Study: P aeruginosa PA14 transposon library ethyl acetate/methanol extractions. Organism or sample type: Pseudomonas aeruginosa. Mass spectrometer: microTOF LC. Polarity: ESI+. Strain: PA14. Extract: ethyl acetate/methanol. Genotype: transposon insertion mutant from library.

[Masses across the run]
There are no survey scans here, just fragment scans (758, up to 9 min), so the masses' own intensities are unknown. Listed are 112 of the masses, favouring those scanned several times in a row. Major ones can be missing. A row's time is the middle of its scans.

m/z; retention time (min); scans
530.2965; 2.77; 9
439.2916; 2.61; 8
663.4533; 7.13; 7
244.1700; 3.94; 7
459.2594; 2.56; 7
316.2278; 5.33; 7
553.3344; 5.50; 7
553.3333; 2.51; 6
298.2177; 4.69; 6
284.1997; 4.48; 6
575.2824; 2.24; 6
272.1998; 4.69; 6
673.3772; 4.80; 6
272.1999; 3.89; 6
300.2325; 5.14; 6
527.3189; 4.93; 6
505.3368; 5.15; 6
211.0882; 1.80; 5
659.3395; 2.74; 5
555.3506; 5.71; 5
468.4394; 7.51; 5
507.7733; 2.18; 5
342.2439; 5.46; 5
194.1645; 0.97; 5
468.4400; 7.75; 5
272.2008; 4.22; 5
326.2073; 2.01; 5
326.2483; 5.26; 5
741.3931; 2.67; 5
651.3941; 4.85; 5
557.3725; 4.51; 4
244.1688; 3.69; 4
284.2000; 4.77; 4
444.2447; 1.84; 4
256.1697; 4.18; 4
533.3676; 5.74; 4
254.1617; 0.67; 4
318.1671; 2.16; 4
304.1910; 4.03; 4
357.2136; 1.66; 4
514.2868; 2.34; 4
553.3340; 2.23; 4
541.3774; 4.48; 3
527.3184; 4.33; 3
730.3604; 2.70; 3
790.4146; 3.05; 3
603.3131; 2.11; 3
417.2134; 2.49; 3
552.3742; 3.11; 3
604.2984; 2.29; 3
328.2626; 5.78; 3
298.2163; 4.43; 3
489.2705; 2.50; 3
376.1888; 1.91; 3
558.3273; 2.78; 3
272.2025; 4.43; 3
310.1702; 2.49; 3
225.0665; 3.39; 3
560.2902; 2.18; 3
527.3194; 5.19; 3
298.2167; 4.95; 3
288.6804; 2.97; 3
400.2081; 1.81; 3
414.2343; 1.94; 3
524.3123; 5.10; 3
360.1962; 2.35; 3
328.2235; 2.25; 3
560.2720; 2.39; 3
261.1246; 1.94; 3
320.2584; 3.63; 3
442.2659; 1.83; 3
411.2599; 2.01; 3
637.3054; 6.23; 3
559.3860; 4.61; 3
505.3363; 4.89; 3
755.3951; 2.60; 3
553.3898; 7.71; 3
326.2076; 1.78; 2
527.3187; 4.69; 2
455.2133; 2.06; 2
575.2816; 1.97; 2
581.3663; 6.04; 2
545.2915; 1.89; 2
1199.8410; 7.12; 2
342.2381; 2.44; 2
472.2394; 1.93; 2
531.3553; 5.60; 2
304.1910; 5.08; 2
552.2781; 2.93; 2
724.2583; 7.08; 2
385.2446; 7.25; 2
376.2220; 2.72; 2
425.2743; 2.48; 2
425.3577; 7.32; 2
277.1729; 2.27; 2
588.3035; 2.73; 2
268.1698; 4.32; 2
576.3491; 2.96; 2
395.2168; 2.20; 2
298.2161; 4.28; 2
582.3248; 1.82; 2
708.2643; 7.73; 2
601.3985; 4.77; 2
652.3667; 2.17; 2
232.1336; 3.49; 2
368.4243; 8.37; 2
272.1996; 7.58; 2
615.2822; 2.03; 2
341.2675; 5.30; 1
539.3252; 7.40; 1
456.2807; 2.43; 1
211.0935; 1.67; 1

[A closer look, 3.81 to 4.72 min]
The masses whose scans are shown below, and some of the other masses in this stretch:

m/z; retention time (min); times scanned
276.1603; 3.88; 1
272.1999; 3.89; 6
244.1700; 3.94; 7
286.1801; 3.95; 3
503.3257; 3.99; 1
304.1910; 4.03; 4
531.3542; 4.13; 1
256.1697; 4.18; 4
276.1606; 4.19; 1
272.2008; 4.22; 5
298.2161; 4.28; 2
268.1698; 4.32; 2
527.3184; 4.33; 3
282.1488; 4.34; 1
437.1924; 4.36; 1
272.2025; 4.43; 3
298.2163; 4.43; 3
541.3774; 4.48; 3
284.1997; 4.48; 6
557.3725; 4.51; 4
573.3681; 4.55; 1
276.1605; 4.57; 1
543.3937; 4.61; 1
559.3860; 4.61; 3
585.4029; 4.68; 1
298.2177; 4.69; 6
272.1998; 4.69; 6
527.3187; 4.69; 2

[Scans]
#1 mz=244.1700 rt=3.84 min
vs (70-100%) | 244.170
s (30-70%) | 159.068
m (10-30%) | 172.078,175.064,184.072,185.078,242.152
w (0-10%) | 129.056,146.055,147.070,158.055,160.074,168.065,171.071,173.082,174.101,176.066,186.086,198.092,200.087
[M+H]+ of C16H21NO, probably HHQ, CCCCCCCc1cc(=O)c2ccccc2[nH]1. Likely class: Quinolines and derivatives.
Annotated peaks:
244.170: C16H22NO+ (precursor)
172.078: C11H10NO+ (piece *CCc1cc(=O)c2ccccc2[nH]1)
Possible structures for C16H21NO [M+H]+ (probability):
HHQ, CCCCCCCc1cc(=O)c2ccccc2[nH]1: 85%
something else: 15%

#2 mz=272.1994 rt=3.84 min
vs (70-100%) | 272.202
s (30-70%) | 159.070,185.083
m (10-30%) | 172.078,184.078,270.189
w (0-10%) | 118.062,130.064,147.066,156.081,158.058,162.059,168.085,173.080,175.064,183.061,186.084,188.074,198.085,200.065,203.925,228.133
Best ion formula, uncertain: C18H26NO+.

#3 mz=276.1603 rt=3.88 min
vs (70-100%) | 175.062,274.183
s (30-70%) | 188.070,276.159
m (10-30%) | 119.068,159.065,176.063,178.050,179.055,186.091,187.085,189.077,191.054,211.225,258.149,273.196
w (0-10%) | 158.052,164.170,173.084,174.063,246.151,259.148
Best ion formula, uncertain: C16H22NO3+.
Annotated peaks:
276.159: C16H22NO3+ (precursor)
258.149: C16H20NO2+
246.151: C15H20NO2+
188.070: C11H10NO2+
186.091: C12H12NO+
178.050: C9H8NO3+
119.068: C5H11O3+

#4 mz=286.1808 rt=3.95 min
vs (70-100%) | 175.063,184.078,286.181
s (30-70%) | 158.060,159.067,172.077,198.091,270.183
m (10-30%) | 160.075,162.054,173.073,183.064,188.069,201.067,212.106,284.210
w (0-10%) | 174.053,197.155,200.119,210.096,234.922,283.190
[M+H]+ of C18H23NO2; a weak lead is CCCCCC=CCc1c(C)c(O)c2ccccc2[n+]1[O-] or something close to it. Likely class: Quinolines and derivatives.
Annotated peaks:
286.181: C18H24NO2+ (precursor)
212.106: C14H14NO+
198.091: C13H12NO+
197.155: C12H21O2+
188.069: C11H10NO2+
184.078: C12H10NO+
174.053: C10H8NO2+
172.077: C11H10NO+
162.054: C9H8NO2+
160.075: C10H10NO+
158.060: C10H8NO+

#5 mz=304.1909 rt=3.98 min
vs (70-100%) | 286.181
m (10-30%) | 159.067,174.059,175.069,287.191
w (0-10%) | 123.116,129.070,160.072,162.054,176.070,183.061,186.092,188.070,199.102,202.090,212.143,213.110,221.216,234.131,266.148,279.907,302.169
Best ion formula, uncertain: C18H26NO3+.
Annotated peaks:
286.181: C18H24NO2+
212.143: C15H18N+
188.070: C11H10NO2+
186.092: C12H12NO+
176.070: C10H10NO2+
162.054: C9H8NO2+
129.070: C10H9+
123.116: C9H15+

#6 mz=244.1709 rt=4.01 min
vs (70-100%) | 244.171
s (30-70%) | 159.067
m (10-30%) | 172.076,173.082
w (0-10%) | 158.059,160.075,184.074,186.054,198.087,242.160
[M+H]+ of C16H21NO; best candidate, uncertain: HHQ, CCCCCCCc1cc(=O)c2ccccc2[nH]1. A better scan would help confirm this.
Annotated peaks:
244.171: C16H22NO+ (precursor)
172.076: C11H10NO+
160.075: C10H10NO+
158.059: C10H8NO+
Possible structures for C16H21NO [M+H]+ (probability):
HHQ, CCCCCCCc1cc(=O)c2ccccc2[nH]1: 66%
something else: 34%

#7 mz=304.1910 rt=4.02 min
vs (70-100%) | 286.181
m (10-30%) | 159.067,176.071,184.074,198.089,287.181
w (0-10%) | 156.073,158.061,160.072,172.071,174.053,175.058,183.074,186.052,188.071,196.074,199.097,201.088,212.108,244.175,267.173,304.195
Best ion formula, uncertain: C18H26NO3+.
Annotated peaks:
286.181: C18H24NO2+
188.071: C11H10NO2+
176.071: C10H10NO2+
158.061: C10H8NO+

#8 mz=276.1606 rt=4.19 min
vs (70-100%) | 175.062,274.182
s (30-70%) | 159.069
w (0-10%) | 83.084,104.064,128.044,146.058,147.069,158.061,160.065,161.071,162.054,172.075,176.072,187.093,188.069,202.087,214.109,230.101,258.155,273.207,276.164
Best ion formula, uncertain: C16H22NO3+. A better scan would help confirm this.
Annotated peaks:
202.087: C12H12NO2+
188.069: C11H10NO2+
176.072: C10H10NO2+
172.075: C11H10NO+
158.061: C10H8NO+
146.058: C9H8NO+
Possible structures (probability):
2-heptyl-1,3-dihydroxyquinolin-4-one, CCCCCCCc1c(O)c(=O)c2ccccc2n1O as [M+H]+: 8%
1-hydroxy-2-(7-hydroxyheptyl)quinolin-1-ium-4-ol, OCCCCCCCc1cc(O)c2ccccc2[n+]1O as [M+H]+: 6%
3-hydroxy-2-(7-hydroxyheptyl)-1H-quinolin-4-one, OCCCCCCCc1nc2ccccc2c(O)c1O as [M+H]+ (in silico): 6%
something else: 80%

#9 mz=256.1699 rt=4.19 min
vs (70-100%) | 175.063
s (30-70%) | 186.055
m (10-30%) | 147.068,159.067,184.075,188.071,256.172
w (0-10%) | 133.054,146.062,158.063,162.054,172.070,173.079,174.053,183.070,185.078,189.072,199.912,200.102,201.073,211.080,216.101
Ion formula C17H22NO+; adduct and structure open. Much of the strong signal is not assigned to this ion.

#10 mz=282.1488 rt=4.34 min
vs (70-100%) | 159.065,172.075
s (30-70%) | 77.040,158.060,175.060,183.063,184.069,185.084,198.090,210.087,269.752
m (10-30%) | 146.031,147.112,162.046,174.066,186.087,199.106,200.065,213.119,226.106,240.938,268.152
Best ion formula, uncertain: C18H20NO2+. A better scan would help confirm this. Much of the strong signal is not assigned to this ion.

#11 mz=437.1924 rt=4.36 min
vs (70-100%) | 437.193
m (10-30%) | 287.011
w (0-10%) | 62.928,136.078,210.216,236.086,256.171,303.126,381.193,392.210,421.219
Best ion formula, uncertain: C24H30NaO6+. This ion alone may not settle the call.

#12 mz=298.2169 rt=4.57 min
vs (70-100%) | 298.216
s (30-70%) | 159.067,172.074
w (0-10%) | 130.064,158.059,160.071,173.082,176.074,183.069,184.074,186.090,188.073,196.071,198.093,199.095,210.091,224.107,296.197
[M+H]+ of C20H27NO; a weak lead is CCCCCCCCC=CCc1cc(=O)c2ccccc2[nH]1 or something close to it.
Annotated peaks:
298.216: C20H28NO+ (precursor)
198.093: C13H12NO+
186.090: C12H12NO+
172.074: C11H10NO+
158.059: C10H8NO+
130.064: C9H8N+

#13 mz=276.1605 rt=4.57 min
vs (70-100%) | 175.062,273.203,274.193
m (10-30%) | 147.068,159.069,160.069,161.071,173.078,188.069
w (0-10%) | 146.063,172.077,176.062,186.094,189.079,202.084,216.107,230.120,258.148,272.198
Best ion formula, uncertain: C16H22NO3+. A better scan would help confirm this. Much of the strong signal is not assigned to this ion.

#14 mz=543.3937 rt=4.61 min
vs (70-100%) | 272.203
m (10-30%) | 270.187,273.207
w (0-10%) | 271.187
Best ion formula, uncertain: C36H51N2O2+.
Annotated peaks:
272.203: C18H26NO+
270.187: C18H24NO+

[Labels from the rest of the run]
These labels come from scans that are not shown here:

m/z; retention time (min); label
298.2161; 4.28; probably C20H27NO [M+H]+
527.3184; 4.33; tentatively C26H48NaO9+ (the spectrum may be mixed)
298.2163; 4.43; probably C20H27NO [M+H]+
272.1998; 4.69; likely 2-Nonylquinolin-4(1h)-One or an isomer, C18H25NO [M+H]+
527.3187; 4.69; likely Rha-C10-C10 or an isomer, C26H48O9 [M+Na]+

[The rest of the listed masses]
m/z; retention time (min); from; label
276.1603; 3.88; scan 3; tentatively C16H22NO3+
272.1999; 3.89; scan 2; tentatively C18H26NO+
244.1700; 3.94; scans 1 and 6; likely HHQ, C16H21NO [M+H]+
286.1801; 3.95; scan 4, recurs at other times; tentatively CCCCCC=CCc1c(C)c(O)c2ccccc2[n+]1[O-] or an isomer, C18H23NO2 [M+H]+ (perhaps background, or a peak's tail)
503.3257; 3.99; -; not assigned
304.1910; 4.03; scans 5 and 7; tentatively C18H26NO3+
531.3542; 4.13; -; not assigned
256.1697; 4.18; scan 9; probably C17H22NO+ (the spectrum may be mixed)
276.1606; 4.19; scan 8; tentatively C16H22NO3+
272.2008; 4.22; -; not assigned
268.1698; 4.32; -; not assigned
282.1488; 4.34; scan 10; tentatively C18H20NO2+ (the spectrum may be mixed)
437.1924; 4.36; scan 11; tentatively C24H30NaO6+
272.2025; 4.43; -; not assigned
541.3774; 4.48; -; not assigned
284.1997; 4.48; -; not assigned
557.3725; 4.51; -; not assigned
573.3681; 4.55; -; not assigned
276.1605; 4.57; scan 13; tentatively C16H22NO3+ (the spectrum may be mixed)
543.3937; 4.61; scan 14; tentatively C36H51N2O2+
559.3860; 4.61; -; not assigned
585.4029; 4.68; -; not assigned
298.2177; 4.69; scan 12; tentatively CCCCCCCCC=CCc1cc(=O)c2ccccc2[nH]1 or an isomer, C20H27NO [M+H]+